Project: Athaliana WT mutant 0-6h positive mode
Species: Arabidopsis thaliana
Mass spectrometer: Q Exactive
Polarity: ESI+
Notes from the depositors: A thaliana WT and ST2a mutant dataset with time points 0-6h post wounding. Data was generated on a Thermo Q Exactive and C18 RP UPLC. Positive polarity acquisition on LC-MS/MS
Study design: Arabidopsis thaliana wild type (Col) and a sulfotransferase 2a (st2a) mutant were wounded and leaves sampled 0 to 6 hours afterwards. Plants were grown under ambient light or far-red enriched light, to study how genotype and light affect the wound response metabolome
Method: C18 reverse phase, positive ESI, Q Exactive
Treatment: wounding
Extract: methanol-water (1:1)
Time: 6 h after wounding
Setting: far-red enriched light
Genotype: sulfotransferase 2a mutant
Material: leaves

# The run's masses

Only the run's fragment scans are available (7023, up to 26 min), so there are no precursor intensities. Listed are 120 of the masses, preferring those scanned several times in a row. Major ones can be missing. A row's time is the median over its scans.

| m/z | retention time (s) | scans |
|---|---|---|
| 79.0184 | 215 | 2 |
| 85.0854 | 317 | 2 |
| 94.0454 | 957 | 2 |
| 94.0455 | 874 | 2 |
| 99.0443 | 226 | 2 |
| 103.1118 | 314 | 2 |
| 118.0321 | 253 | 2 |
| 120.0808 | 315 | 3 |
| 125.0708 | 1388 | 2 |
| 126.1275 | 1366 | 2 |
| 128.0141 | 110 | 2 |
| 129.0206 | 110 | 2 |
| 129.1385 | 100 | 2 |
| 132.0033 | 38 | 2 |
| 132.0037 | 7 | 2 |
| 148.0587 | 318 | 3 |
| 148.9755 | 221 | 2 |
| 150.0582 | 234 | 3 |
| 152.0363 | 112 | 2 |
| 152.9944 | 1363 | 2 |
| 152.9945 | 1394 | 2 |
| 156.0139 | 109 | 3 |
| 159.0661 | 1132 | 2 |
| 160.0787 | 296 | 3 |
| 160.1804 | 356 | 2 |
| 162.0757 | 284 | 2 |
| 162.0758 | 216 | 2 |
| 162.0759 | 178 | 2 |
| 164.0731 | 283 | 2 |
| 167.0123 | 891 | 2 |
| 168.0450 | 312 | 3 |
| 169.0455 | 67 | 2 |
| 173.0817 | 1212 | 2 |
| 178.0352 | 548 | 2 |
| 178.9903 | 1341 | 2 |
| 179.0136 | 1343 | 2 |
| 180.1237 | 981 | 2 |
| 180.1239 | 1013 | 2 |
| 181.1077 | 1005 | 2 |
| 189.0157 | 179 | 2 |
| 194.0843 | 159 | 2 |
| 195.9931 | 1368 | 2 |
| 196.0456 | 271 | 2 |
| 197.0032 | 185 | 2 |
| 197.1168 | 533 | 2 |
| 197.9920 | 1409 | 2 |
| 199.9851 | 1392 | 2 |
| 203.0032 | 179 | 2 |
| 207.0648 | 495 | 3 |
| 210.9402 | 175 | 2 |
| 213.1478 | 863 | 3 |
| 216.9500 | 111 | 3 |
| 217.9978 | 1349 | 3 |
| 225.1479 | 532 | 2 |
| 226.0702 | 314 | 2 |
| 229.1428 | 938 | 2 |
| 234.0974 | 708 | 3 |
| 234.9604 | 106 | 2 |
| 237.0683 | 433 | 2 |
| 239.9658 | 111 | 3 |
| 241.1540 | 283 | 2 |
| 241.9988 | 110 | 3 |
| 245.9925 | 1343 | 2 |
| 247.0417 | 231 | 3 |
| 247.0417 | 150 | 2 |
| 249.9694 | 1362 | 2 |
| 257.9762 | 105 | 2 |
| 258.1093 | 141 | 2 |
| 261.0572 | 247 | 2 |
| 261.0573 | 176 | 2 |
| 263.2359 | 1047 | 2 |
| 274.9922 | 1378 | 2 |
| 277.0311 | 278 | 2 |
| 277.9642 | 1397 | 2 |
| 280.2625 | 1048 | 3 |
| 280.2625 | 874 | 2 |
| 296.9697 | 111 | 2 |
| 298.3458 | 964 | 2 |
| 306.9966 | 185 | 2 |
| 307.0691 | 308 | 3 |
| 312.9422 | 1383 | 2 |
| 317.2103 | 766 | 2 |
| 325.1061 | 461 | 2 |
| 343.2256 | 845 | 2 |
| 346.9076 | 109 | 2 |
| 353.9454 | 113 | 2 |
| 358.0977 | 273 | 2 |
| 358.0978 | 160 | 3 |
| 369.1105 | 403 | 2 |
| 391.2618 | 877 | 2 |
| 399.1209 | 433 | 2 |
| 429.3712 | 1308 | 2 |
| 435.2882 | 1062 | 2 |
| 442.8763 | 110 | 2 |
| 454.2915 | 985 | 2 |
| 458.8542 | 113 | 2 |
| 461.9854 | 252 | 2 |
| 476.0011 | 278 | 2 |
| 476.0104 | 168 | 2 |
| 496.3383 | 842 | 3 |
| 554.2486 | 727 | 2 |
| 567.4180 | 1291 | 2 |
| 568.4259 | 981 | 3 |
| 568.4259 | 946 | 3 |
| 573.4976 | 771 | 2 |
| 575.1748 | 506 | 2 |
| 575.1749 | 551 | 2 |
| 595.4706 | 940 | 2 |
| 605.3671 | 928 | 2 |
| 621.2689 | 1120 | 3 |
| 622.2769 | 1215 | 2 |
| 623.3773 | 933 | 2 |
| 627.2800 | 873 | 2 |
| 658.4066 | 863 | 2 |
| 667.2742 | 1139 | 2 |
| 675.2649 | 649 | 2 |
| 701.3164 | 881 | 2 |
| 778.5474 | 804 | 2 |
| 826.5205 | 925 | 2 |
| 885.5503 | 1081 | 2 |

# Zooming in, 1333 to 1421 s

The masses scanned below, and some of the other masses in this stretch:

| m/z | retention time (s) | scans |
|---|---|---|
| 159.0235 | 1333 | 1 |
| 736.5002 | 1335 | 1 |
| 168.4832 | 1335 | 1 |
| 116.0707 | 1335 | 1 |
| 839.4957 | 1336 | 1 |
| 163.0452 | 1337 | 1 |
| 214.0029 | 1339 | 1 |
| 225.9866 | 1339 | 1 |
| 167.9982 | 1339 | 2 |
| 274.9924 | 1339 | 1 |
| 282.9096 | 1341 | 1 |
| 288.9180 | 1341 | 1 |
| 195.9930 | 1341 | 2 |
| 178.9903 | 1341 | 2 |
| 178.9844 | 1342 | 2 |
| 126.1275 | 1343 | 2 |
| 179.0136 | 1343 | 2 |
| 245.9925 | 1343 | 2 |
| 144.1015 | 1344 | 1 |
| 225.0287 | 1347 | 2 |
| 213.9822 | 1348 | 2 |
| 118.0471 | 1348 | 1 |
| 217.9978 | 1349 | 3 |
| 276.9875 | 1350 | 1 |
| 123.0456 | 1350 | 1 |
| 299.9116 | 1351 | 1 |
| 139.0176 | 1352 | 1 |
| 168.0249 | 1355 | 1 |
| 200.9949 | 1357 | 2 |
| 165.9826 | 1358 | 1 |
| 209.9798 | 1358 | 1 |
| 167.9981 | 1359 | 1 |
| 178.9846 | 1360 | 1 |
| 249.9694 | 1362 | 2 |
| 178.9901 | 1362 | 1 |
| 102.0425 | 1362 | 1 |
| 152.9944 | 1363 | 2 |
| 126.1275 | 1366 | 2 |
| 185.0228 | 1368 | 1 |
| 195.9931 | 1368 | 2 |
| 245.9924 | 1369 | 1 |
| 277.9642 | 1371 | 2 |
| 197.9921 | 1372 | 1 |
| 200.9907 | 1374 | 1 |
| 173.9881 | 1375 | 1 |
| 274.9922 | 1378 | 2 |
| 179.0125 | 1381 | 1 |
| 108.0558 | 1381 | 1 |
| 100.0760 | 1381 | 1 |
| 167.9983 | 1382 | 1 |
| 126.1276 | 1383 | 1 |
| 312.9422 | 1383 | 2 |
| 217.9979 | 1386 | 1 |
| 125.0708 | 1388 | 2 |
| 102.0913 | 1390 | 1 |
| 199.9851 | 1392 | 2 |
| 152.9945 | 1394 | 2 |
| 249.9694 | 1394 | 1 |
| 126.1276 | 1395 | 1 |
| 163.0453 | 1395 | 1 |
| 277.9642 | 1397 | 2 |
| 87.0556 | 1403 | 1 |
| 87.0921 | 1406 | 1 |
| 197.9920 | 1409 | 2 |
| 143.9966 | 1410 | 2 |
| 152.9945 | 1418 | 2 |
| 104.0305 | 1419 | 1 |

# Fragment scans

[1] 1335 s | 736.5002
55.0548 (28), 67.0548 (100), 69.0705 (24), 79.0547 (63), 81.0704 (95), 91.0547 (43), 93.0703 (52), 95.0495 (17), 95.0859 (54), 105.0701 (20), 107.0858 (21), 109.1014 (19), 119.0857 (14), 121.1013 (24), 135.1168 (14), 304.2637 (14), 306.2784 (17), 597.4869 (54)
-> Low-mass fragments fit 135.1168 C10H15+, 121.1013 C9H13+, 119.0857 C9H11+, 109.1014 C8H13+, 107.0858 C8H11+, 105.0701 C8H9+, 95.0859 C7H11+, 95.0495 C6H7O+, 93.0703 C7H9+, 91.0547 C7H7+, 81.0704 C6H9+, 79.0547 C6H7+, 69.0705 C5H9+, 67.0548 C5H7+, 55.0548 C4H7+. Formula candidates: C41H70NO10+ 0.18. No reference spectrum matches. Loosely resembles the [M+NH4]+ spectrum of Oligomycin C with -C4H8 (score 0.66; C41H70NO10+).

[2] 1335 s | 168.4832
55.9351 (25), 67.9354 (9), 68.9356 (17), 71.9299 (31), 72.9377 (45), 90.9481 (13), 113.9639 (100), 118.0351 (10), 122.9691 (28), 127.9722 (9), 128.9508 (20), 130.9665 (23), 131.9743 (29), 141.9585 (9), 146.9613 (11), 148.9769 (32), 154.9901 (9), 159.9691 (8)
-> Reads as inorganic or metal-containing ion. Estimated probability 0.80.

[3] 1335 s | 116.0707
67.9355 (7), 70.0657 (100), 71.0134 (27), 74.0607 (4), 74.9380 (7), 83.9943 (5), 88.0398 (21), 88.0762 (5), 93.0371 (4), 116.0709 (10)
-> Likely formula C5H9NO2 ([M+H]+, ion C5H10NO2+). Estimated probability 0.86. Likely class: Carboxylic acids and derivatives.
Ranked candidates for C5H9NO2 [M+H]+: Proline, O=C(O)C1CCCN1: 0.40; not listed: 0.60
Peaks: 70.0657: C4H8N+ (loss of CH2O2); 71.0134: C3H3O2+ (loss of C2H7N); 74.0607: C3H8NO+ (loss of C2H2O); 88.0398: C3H6NO2+ (loss of C2H4); 88.0762: C4H10NO+ (loss of CO); 116.0709: C5H10NO2+ (precursor)

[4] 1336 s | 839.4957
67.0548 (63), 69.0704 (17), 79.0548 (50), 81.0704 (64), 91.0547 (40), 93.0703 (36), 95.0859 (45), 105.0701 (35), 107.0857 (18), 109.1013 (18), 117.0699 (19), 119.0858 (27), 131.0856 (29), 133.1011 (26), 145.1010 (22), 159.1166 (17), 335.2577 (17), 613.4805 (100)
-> Low-mass fragments fit 159.1166 C12H15+, 145.1010 C11H13+, 133.1011 C10H13+, 131.0856 C10H11+, 119.0858 C9H11+, 117.0699 C9H9+, 109.1013 C8H13+, 107.0857 C8H11+, 105.0701 C8H9+, 95.0859 C7H11+, 93.0703 C7H9+, 91.0547 C7H7+, 81.0704 C6H9+, 79.0548 C6H7+, 69.0704 C5H9+, 67.0548 C5H7+. No formula scored well. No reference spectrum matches.

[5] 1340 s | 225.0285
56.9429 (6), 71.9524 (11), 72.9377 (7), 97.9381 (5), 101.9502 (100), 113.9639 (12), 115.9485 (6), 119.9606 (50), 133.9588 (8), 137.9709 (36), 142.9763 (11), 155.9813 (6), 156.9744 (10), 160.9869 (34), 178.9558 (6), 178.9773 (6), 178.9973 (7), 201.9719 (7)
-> Reads as inorganic or metal-containing ion. Estimated probability 0.80.

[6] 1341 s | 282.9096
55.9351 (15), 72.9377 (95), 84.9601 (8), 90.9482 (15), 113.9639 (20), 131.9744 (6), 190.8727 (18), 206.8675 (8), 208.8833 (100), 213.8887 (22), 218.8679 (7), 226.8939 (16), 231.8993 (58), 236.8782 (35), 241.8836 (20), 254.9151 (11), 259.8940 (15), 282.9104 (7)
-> Reads as inorganic or metal-containing ion. Estimated probability 0.80.

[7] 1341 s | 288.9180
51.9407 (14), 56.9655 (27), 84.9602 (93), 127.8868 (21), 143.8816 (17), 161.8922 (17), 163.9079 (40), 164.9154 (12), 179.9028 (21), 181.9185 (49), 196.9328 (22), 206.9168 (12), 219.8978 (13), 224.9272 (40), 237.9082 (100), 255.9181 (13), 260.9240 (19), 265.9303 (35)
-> Reads as inorganic or metal-containing ion. Estimated probability 0.80.

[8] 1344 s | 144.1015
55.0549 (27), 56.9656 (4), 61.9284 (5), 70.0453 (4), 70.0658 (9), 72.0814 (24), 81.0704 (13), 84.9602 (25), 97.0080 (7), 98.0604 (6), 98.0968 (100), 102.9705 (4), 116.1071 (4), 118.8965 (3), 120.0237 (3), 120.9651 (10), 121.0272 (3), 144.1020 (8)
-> Composition C7H14NO2+; not identified further. Estimated probability 1.00.
Peaks: 55.0549: C4H7+ (loss of C3H7NO2); 70.0658: C4H8N+ (loss of C3H6O2); 72.0814: C4H10N+ (loss of C3H4O2); 81.0704: C6H9+ (loss of CH5NO2); 98.0604: C5H8NO+ (loss of C2H6O); 98.0968: C6H12N+ (loss of CH2O2); 144.1020: C7H14NO2+ (precursor)

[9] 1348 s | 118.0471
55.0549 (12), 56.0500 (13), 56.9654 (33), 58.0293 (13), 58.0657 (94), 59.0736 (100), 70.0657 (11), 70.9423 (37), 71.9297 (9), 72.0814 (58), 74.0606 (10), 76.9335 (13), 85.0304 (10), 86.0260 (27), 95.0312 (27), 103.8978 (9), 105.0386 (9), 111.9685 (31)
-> Low-mass fragments fit 55.0549 C4H7+. No formula scored well. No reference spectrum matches.

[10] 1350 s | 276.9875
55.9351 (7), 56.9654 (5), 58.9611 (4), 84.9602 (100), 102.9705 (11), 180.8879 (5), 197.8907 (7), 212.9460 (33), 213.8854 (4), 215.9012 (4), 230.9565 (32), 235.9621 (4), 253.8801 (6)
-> Reads as inorganic or metal-containing ion. Estimated probability 0.80.

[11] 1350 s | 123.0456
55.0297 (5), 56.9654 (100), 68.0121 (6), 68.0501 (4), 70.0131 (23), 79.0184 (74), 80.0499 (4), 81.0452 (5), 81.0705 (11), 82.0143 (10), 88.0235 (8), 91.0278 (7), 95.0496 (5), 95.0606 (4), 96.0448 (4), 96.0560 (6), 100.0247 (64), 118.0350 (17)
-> Low-mass fragments fit 79.0184 C5H3O+. No formula scored well. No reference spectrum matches.

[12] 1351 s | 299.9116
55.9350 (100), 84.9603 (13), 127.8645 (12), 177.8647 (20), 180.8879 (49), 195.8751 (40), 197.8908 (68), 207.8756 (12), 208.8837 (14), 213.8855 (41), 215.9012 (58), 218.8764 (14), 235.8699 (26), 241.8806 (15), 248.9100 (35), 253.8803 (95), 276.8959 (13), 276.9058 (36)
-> Reads as inorganic or metal-containing ion. Estimated probability 0.80.

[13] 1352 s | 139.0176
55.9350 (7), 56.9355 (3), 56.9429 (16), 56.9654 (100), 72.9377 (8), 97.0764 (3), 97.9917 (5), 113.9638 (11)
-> Reads as inorganic or metal-containing ion. Estimated probability 0.80.

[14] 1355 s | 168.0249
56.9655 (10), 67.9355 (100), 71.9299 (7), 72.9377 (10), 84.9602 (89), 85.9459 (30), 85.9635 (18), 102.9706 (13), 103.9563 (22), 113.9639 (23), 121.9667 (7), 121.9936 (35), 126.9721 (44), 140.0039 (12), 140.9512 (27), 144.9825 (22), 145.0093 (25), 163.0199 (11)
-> Reads as inorganic or metal-containing ion. Estimated probability 0.80.

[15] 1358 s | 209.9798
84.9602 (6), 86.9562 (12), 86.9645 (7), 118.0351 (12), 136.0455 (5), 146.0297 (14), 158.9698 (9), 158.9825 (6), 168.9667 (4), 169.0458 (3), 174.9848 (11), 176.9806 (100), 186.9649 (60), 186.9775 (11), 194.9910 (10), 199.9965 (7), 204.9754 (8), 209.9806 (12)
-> Reads as inorganic or metal-containing ion. Estimated probability 0.80.

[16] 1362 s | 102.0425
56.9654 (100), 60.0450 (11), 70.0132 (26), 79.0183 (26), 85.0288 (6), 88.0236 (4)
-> Low-mass fragments fit 60.0450 C2H6NO+. No formula scored well. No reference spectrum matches.

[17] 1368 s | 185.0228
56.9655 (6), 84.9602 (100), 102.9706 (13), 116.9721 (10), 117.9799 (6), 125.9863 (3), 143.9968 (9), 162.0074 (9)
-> Probably not a sample metabolite as such: calcium adduct ion, CaC5H9N2O3+. Estimated probability 0.93.

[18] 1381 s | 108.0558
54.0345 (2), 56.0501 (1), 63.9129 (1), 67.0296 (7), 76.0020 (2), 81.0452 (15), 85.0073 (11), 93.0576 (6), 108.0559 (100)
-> Best ion formula, uncertain: C5H6N3+. Estimated probability 0.66.
Peaks: 54.0345: C3H4N+ (loss of C2H2N2); 67.0296: C3H3N2+ (loss of C2H3N); 81.0452: C4H5N2+ (loss of HCN); 108.0559: C5H6N3+ (precursor)

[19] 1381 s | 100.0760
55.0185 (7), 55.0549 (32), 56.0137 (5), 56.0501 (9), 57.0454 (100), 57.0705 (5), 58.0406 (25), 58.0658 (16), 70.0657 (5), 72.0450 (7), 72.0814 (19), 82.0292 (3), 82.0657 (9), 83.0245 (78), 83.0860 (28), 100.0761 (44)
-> Best ion formula, uncertain: C5H10NO+.

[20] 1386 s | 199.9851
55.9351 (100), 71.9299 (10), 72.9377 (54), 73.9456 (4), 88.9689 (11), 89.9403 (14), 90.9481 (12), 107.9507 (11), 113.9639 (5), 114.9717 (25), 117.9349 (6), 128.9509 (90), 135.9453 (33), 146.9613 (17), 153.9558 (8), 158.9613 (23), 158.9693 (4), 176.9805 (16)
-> Reads as inorganic or metal-containing ion. Estimated probability 0.80.

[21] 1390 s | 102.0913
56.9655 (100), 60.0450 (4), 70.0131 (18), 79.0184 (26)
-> Best ion formula, uncertain: C5H12NO+. The call may need more than this one scan. Some main peaks are unassigned, so the spectrum may be mixed.

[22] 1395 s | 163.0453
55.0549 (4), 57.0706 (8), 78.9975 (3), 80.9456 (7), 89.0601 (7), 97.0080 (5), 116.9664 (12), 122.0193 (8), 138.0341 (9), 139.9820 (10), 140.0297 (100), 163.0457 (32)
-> No formula scored well. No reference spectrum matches.

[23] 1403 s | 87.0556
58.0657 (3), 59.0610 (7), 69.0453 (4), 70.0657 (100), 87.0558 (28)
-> Low-mass fragments fit 59.0610 C2H7N2+. No formula scored well. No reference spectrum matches.

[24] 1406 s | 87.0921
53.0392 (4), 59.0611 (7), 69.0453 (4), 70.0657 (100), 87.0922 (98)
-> Likely formula C4H10N2 ([M+H]+, ion C4H11N2+). Estimated probability 0.87.
Peaks: 59.0611: C2H7N2+ (loss of C2H4); 70.0657: C4H8N+ (loss of NH3); 87.0922: C4H11N2+ (precursor)

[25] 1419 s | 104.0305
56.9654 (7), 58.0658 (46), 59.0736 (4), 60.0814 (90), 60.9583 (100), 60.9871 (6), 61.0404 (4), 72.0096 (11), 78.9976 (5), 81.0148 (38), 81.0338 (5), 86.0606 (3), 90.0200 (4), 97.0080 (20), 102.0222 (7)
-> No formula scored well. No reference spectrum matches.

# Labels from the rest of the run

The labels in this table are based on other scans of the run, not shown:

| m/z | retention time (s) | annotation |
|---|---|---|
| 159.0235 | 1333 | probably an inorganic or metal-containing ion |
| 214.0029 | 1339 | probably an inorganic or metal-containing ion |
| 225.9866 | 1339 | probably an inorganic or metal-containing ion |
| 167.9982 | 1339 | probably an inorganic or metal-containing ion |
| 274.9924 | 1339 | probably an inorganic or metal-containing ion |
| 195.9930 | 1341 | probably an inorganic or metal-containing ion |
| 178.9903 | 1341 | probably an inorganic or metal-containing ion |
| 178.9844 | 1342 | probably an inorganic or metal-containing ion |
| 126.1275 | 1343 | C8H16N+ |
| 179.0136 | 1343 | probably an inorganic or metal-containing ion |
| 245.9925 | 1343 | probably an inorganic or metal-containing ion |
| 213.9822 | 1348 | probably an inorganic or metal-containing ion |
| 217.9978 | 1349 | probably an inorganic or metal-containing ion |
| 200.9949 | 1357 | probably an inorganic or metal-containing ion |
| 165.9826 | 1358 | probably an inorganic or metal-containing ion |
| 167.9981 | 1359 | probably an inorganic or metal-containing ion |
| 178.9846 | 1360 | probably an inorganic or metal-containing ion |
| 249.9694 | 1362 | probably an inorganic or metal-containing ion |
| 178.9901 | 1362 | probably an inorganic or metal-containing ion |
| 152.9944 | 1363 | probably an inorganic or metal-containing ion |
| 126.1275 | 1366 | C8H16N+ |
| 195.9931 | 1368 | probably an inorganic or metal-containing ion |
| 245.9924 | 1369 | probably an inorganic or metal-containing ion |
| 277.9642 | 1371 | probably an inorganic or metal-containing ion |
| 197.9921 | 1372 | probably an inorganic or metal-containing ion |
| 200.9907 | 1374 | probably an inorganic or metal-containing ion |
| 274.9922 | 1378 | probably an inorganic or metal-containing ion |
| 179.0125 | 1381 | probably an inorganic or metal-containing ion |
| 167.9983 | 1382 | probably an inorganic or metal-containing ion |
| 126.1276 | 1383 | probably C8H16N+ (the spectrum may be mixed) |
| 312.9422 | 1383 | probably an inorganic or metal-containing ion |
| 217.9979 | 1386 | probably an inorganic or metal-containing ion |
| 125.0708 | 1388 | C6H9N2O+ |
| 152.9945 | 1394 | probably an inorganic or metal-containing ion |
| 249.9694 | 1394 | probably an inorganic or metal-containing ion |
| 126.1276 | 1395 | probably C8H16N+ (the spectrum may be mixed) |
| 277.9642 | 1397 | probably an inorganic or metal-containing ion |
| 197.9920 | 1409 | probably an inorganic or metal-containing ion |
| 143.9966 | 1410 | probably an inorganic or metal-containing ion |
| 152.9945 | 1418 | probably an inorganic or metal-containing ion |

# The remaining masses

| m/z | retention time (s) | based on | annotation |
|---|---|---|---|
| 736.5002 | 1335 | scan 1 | unknown |
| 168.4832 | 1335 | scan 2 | probably an inorganic or metal-containing ion |
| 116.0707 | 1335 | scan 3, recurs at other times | probably C5H9NO2 [M+H]+ (perhaps background, or a peak's tail) |
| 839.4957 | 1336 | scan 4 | unknown |
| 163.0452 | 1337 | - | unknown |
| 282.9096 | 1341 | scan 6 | probably an inorganic or metal-containing ion |
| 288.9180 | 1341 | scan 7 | probably an inorganic or metal-containing ion |
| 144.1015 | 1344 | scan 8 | C7H14NO2+ |
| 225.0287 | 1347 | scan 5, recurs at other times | probably an inorganic or metal-containing ion (perhaps background, or a peak's tail) |
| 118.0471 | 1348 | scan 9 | unknown |
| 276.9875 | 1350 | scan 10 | probably an inorganic or metal-containing ion |
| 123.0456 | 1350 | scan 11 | unknown |
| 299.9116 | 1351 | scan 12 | probably an inorganic or metal-containing ion |
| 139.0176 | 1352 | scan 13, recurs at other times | probably an inorganic or metal-containing ion (perhaps background, or a peak's tail) |
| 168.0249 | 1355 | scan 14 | probably an inorganic or metal-containing ion |
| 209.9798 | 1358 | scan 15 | probably an inorganic or metal-containing ion |
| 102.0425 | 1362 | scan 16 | unknown |
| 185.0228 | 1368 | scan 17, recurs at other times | probably a calcium adduct ion (perhaps background, or a peak's tail) |
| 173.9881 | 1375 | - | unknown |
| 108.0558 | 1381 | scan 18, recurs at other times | tentatively C5H6N3+ (perhaps background, or a peak's tail) |
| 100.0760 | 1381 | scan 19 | tentatively C5H10NO+ |
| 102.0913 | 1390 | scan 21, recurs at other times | tentatively C5H12NO+ (the spectrum may be mixed) (perhaps background, or a peak's tail) |
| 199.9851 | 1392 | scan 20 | probably an inorganic or metal-containing ion |
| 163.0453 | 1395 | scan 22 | unknown |
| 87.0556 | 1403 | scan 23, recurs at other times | unknown (perhaps background, or a peak's tail) |
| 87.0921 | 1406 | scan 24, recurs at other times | probably C4H10N2 [M+H]+ (perhaps background, or a peak's tail) |
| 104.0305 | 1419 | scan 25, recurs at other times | unknown (perhaps background, or a peak's tail) |